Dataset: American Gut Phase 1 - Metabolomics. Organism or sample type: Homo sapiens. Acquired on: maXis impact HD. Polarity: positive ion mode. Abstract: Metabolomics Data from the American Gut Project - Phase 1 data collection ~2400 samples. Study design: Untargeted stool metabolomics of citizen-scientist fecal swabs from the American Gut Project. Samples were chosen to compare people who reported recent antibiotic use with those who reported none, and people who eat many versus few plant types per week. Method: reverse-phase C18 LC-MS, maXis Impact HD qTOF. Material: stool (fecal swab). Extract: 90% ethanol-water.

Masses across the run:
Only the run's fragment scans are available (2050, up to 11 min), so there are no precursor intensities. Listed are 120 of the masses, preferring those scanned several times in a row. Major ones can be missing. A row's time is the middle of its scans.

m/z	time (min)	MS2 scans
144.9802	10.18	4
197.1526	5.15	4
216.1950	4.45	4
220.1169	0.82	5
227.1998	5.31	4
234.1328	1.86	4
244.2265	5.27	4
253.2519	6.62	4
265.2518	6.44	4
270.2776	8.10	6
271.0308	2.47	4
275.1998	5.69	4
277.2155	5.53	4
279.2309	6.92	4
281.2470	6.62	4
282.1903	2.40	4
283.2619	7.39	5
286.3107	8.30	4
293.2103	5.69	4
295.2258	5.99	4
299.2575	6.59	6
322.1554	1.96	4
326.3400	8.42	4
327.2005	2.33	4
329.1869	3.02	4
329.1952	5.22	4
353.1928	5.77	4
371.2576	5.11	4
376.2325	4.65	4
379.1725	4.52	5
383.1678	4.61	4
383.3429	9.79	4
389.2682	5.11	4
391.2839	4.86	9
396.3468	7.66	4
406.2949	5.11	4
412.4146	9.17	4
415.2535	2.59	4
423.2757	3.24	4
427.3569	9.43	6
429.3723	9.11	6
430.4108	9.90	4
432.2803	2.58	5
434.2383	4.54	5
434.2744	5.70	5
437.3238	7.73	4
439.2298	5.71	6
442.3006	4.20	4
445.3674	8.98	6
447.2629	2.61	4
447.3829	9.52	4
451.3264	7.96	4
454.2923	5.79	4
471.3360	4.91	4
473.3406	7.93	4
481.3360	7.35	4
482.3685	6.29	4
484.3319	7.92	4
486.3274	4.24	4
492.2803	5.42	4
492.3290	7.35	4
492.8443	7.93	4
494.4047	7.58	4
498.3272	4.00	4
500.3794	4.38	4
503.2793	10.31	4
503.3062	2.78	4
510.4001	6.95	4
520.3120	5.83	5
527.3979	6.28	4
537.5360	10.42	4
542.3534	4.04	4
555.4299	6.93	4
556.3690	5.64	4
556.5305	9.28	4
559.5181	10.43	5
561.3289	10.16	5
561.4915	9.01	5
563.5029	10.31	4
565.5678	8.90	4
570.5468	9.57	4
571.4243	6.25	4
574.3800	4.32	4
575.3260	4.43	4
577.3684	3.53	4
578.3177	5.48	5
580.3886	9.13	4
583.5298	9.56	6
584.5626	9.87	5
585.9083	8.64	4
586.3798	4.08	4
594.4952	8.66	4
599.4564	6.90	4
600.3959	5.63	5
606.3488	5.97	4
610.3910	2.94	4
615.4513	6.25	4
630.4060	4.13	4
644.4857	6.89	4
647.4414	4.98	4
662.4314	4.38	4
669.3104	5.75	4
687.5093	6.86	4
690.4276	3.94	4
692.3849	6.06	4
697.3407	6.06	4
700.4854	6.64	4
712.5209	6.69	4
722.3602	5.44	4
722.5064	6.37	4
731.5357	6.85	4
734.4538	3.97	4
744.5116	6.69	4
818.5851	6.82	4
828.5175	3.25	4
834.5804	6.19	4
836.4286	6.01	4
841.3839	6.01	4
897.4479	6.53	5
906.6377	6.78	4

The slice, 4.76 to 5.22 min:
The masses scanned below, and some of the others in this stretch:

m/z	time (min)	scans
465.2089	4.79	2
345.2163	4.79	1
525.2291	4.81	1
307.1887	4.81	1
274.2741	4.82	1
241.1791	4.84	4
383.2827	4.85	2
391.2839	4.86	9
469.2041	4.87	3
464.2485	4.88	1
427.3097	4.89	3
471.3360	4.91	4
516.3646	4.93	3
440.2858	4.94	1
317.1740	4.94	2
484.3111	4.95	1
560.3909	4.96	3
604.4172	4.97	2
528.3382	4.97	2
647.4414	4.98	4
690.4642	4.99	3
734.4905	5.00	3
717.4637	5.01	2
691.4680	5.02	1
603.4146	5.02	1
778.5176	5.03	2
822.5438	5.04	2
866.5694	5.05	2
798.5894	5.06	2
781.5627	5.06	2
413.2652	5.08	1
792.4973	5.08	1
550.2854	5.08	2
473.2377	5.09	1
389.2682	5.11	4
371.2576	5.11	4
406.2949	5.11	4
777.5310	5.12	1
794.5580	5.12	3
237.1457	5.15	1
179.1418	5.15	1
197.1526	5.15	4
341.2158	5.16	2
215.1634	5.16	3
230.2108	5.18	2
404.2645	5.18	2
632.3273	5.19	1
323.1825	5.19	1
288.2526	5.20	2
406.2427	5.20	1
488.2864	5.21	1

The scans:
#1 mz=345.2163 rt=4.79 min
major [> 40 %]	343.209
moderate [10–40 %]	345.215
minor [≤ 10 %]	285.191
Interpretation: Best ion formula, uncertain: C20H29N2O3+. This scan alone may not settle the call. Some main peaks are unassigned, so the spectrum may be mixed.

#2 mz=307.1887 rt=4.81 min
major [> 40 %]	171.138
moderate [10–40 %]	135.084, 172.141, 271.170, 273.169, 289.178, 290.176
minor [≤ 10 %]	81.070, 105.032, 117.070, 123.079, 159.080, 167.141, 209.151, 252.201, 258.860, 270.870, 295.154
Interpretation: Best ion formula, uncertain: C18H27O4+.

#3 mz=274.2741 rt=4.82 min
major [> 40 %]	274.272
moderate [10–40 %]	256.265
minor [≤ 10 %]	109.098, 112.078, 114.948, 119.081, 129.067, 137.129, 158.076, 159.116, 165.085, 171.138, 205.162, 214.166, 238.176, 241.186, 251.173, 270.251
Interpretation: Ion formula C16H36NO2+; adduct and structure open. This scan alone may not settle the call.

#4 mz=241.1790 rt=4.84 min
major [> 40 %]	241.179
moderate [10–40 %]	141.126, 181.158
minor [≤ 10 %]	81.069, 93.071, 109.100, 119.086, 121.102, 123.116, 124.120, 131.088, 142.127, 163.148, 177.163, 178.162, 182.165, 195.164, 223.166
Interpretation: C14H25O3+; most likely C14H24O3 as [M+H]+. No structure assigned.
Peak formulas, by exact mass: 241.179: C14H25O3+ precursor; 223.166: C14H23O2+; 181.158: C12H21O+; 177.163: C13H21+; 163.148: C12H19+; 141.126: C9H17O+; 123.116: C9H15+; 109.100: C8H13+; 81.069: C6H9+
Structure candidates for C14H24O3 [M+H]+, most likely first: CCCCCCCCC(=O)CC1CCC(=O)O1 (in silico) 0.19; not listed 0.81

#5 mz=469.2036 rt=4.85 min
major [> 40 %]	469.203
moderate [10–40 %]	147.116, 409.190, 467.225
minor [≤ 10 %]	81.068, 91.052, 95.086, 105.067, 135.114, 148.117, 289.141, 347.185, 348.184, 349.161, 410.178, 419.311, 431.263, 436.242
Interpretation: Ion formula C21H34NaO10+; adduct and structure open. This scan alone may not settle the call.
Peak formulas, by exact mass: 469.203: C21H34NaO10+ precursor; 347.185: C20H27O5+; 289.141: C15H22NaO4+; 147.116: C11H15+; 95.086: C7H11+; 81.068: C6H9+

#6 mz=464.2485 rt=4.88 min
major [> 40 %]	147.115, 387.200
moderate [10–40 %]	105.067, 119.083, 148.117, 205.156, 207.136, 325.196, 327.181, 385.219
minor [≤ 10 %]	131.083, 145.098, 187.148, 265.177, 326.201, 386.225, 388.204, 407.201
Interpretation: Best ion formula, uncertain: C21H38NO10+.
Peak formulas, by exact mass: 387.200: C19H31O8+; 385.219: C20H33O7+; 327.181: C20H25NO3+•; 325.196: C18H29O5+; 265.177: C16H25O3+; 207.136: C13H19O2+; 205.156: C14H21O+; 147.115: C11H15+

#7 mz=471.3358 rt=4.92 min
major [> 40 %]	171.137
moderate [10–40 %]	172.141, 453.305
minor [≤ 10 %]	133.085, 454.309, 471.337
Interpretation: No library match. Tentative formulas, best first: C24H47N4O3S+ 0.15. Small ions: 171.137 C10H19O2+.

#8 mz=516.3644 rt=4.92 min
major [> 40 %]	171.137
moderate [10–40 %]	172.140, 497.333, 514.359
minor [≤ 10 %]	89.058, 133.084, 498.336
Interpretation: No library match. Tentative formulas, best first: C31H50NO5+ 0.20. Small ions: 171.137 C10H19O2+.

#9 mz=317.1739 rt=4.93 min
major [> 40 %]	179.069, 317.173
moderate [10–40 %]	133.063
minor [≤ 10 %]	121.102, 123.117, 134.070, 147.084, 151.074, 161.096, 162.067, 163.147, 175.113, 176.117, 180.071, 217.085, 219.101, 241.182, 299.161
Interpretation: C19H25O4+; most likely C19H24O4 as [M+H]+. No structure assigned.
Peak formulas, by exact mass: 317.173: C19H25O4+ precursor; 299.161: C19H23O3+; 219.101: C13H15O3+; 179.069: C10H11O3+; 162.067: C10H10O2+•; 151.074: C9H11O2+; 133.063: C9H9O+; 123.117: C9H15+

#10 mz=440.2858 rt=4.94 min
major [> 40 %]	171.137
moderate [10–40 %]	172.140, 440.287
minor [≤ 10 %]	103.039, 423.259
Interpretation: [M+NH4]+ of C20H38O9, probably CCCCCCCC(=O)OCCOCCOCCOCCOCCOCC(=O)O. Likely class: Carboxylic acids and derivatives.
Peak formulas, by exact mass: 440.287: C20H42NO9+ precursor; 171.137: C10H19O2+ from *CCOC(=O)CCCCCCC
Structure candidates for C20H38O9 [M+NH4]+, most likely first: CCCCCCCC(=O)OCCOCCOCCOCCOCCOCC(=O)O 0.79; not listed 0.21

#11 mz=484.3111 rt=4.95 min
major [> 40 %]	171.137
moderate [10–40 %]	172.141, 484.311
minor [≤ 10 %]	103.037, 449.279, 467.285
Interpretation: [M+NH4]+ of C22H42O10, probably CCCCCCCC(=O)OCCOCCOCCOCCOCCOCCOCC(=O)O.
Peak formulas, by exact mass: 484.311: C22H46NO10+ precursor; 171.137: C10H19O2+ from *CCOC(=O)CCCCCCC
Structure candidates for C22H42O10 [M+NH4]+, most likely first: CCCCCCCC(=O)OCCOCCOCCOCCOCCOCCOCC(=O)O 0.77; not listed 0.23

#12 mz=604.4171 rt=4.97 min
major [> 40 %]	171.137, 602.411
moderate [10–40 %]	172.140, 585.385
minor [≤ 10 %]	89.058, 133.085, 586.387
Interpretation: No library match. Formula: undetermined. Small ions: 171.137 C10H19O2+, 89.058 C4H9O2+.

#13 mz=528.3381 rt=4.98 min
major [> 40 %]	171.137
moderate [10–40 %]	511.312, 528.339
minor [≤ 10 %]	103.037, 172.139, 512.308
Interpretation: Tentatively CCCCCCCC(=O)OCCOCCOCCOCCOCCOCCOCCOCC(=O)O (C24H46O11, [M+NH4]+).
Peak formulas, by exact mass: 528.339: C24H50NO11+ precursor; 171.137: C10H19O2+; 103.037: C4H7O3+
Structure candidates for C24H46O11 [M+NH4]+, most likely first: CCCCCCCC(=O)OCCOCCOCCOCCOCCOCCOCCOCC(=O)O 0.63; CCCCC(CC)C(=O)OCCOCCOCCOCCOCCOCCOCCOCC(=O)O 0.06; not listed 0.31

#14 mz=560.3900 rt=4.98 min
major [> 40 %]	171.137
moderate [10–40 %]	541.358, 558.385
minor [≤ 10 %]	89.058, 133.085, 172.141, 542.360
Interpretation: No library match. Formula: undetermined. Small ions: 171.137 C10H19O2+, 89.058 C4H9O2+.

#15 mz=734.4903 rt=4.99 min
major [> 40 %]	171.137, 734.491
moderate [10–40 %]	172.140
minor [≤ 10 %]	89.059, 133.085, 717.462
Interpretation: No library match. Formula: undetermined. Small ions: 171.137 C10H19O2+, 89.059 C4H9O2+.

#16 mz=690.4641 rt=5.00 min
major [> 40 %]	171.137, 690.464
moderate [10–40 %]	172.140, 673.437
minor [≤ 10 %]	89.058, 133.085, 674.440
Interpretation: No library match. Tentative formulas, best first: C36H65N3NaO8+ 0.46. Small ions: 171.137 C10H19O2+, 89.058 C4H9O2+.

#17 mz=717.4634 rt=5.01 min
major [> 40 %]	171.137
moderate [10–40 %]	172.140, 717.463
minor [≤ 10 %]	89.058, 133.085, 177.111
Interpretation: [M+H]+ of C34H68O15, probably CCCCCCCC(=O)OCCOCCOCCOCCOCCOCCOCCOCCOCCOCCOCCOCCOCCO. Likely class: Fatty Acyls.
Peak formulas, by exact mass: 717.463: C34H69O15+ precursor; 171.137: C10H19O2+ from *CCOC(=O)CCCCCCC; 133.085: C6H13O3+ from *CCOCCOCCO; 89.058: C4H9O2+ from *CCOCCO
Structure candidates for C34H68O15 [M+H]+, most likely first: CCCCCCCC(=O)OCCOCCOCCOCCOCCOCCOCCOCCOCCOCCOCCOCCOCCO 0.75; not listed 0.25

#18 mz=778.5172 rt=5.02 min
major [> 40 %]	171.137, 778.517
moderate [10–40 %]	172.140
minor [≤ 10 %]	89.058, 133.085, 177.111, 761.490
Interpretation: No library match. Formula: undetermined. Small ions: 171.137 C10H19O2+, 89.058 C4H9O2+.

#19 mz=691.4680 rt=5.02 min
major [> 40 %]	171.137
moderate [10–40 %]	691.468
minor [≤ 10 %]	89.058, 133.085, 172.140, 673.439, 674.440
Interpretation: Tentatively CCCCCCCC(=O)OCCOCCOCCOCCOCCOCCOCCOCCOCCOCCOCCOCCO (C32H64O14, [M+NH4]+). The selected precursor is its M+1 isotope peak.

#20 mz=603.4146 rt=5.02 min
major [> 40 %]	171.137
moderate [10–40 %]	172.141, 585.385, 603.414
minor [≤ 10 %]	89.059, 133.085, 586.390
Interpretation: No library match. Formula: undetermined. Small ions: 171.137 C10H19O2+, 89.059 C4H9O2+.

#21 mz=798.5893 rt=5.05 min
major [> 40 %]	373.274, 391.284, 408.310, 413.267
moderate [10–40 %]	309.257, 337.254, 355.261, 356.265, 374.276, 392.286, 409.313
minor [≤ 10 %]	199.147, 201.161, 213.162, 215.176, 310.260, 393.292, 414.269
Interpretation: Best ion formula, uncertain: C48H80NO8+. This ion alone may not settle the call.
Peak formulas, by exact mass: 413.267: C26H37O4+; 373.274: C27H35N+•; 355.261: C24H35O2+; 337.254: C17H37O6+; 309.257: C23H33+; 215.176: C16H23+

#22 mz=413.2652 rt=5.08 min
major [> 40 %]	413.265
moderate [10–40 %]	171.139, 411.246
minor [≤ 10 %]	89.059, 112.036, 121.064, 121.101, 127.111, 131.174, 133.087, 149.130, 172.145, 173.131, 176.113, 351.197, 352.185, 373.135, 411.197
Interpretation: Best ion formula, uncertain: C24H38NaO4+.

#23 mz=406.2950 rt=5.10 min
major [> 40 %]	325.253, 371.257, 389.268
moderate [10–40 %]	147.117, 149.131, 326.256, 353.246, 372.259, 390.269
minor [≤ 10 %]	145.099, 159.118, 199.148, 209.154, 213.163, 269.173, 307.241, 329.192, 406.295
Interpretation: C24H40NO4+; most likely C24H36O4 as [M+NH4]+. No structure assigned.
Peak formulas, by exact mass: 406.295: C24H40NO4+ precursor; 389.268: C24H37O4+; 371.257: C24H35O3+; 353.246: C24H33O2+; 307.241: C23H31+; 269.173: C15H25O4+; 213.163: C16H21+; 149.131: C11H17+; 145.099: C11H13+
Structure candidates for C24H36O4 [M+NH4]+, most likely first: 3,12-Diketocholanic acid, CC(CCC(=O)O)C1CCC2C3CCC4CC(=O)CCC4(C)C3CC(=O)C12C 0.40; 3,7-Diketocholanic acid, CC(CCC(=O)O)C1CCC2C3C(=O)CC4CC(=O)CCC4(C)C3CCC12C 0.03; not listed 0.57

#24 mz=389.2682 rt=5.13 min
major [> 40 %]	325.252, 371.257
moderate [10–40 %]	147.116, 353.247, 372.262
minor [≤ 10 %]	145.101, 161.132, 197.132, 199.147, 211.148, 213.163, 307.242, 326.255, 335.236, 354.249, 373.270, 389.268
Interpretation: Elutes with scan 23, and together they fit one molecule, C24H36O4, as [M+NH4]+ there and [M+H]+ here. That would make the ion C24H37O4+.
Peak formulas, by exact mass: 389.268: C24H37O4+ precursor; 371.257: C24H35O3+; 353.247: C24H33O2+; 335.236: C24H31O+; 325.252: C23H33O+; 213.163: C16H21+; 199.147: C15H19+; 147.116: C11H15+; 145.101: C11H13+

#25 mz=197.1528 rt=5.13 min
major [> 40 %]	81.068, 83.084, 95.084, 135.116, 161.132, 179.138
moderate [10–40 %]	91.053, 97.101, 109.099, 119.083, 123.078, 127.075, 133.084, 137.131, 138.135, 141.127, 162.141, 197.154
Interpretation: Ion formula C12H21O2+; adduct and structure open.
Peak formulas, by exact mass: 197.154: C12H21O2+ precursor; 161.132: C12H17+; 141.127: C9H17O+; 137.131: C10H17+; 135.116: C10H15+; 127.075: C7H11O2+; 109.099: C8H13+; 97.101: C7H13+; 95.084: C7H11+; 91.053: C7H7+; 83.084: C6H11+

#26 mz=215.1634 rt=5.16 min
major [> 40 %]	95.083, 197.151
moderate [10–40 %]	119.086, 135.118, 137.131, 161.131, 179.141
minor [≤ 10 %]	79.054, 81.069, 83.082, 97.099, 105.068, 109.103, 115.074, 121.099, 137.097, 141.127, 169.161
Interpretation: C12H23O3+; most likely C12H22O3 as [M+H]+. No structure assigned.
Peak formulas, by exact mass: 197.151: C12H21O2+; 179.141: C12H19O+; 161.131: C12H17+; 141.127: C9H17O+; 137.131: C10H17+; 115.074: C6H11O2+; 105.068: C8H9+; 81.069: C6H9+; 79.054: C6H7+

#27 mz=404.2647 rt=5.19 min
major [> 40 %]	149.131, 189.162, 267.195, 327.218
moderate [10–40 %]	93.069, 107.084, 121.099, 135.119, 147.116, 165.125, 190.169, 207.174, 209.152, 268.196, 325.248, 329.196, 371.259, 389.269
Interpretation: C20H38NO7+; most likely C20H34O7 as [M+NH4]+. No structure assigned.
Peak formulas, by exact mass: 267.195: C16H27O3+; 209.152: C13H21O2+; 207.174: C14H23O+; 190.169: C14H22+•; 189.162: C14H21+; 165.125: C11H17O+; 149.131: C11H17+; 147.116: C11H15+; 121.099: C9H13+; 107.084: C8H11+; 93.069: C7H9+

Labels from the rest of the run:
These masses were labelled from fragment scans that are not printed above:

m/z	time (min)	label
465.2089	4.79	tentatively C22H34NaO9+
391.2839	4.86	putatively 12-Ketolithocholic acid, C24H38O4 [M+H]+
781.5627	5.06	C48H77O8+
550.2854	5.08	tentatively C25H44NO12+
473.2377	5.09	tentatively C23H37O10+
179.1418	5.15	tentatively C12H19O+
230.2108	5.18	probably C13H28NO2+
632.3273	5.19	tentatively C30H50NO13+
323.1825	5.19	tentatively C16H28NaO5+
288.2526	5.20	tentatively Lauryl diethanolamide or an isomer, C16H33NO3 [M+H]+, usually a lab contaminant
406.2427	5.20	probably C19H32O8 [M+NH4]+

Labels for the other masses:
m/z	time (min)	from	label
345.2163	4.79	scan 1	tentatively C20H29N2O3+ (the spectrum may be mixed)
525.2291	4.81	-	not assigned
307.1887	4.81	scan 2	tentatively C18H27O4+
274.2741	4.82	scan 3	probably C16H36NO2+
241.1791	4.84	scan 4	probably C14H24O3 [M+H]+
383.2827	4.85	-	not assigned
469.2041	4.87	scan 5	probably C21H34NaO10+
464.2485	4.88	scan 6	tentatively C21H38NO10+
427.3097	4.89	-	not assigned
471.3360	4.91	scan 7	not assigned
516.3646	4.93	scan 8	not assigned
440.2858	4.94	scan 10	likely CCCCCCCC(=O)OCCOCCOCCOCCOCCOCC(=O)O, C20H38O9 [M+NH4]+, usually a lab contaminant
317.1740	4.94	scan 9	probably C19H24O4 [M+H]+
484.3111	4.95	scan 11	likely CCCCCCCC(=O)OCCOCCOCCOCCOCCOCCOCC(=O)O, C22H42O10 [M+NH4]+, usually a lab contaminant
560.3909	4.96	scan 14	not assigned
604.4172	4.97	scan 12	not assigned
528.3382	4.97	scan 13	tentatively CCCCCCCC(=O)OCCOCCOCCOCCOCCOCCOCCOCC(=O)O, C24H46O11 [M+NH4]+, usually a lab contaminant
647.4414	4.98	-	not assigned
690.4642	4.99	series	probably a PEG-type polymer or detergent, in a series with steps of C2H4O
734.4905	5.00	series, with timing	probably [M+NH4]+ of the molecule that gives 717.4637 (C34H68O15), usually a lab contaminant
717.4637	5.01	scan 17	likely CCCCCCCC(=O)OCCOCCOCCOCCOCCOCCOCCOCCOCCOCCOCCOCCOCCO, C34H68O15 [M+H]+, usually a lab contaminant
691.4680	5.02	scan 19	perhaps an isotope peak of C32H68NO14+
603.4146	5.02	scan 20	not assigned
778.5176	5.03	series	probably a PEG-type polymer or detergent, in a series with steps of C2H4O
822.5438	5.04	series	probably a PEG-type polymer or detergent, in a series with steps of C2H4O
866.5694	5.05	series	probably a PEG-type polymer or detergent, in a series with steps of C2H4O
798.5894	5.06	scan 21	tentatively C48H80NO8+
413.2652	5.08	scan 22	tentatively C24H38NaO4+
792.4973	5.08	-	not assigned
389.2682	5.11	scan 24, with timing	probably [M+H]+ of the molecule that gives 406.2949 (C24H36O4)
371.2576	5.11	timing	probably [M+H-H2O]+ of the molecule that gives 406.2949 (C24H36O4)
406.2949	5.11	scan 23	probably C24H36O4 [M+NH4]+
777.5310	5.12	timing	probably [2M+H]+ of the molecule that gives 406.2949 (C24H36O4)
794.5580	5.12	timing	probably [2M+NH4]+ of the molecule that gives 406.2949 (C24H36O4)
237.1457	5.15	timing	probably [M+Na]+ of the molecule that gives 215.1634 (C12H22O3)
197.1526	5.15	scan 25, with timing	probably [M+H-H2O]+ of the molecule that gives 215.1634 (C12H22O3)
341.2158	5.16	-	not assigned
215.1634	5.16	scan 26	probably C12H22O3 [M+H]+
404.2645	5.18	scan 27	probably C20H34O7 [M+NH4]+
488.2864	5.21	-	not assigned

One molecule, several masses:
- At 5.01 min, 2 masses probably come from one molecule, likely CCCCCCCC(=O)OCCOCCOCCOCCOCCOCCOCCOCCOCCOCCOCCOCCOCCO (C34H68O15), usually a lab contaminant: 717.4637 [M+H]+ and 734.4905 [M+NH4]+.
- At 5.11 min, 5 masses probably come from one molecule, C24H36O4: 406.2949 [M+NH4]+, 389.2682 [M+H]+, 371.2576 [M+H-H2O]+, 777.5310 [2M+H]+ and 794.5580 [2M+NH4]+.
- At 5.16 min, 3 masses probably come from one molecule, C12H22O3: 215.1634 [M+H]+, 237.1457 [M+Na]+ and 197.1526 [M+H-H2O]+.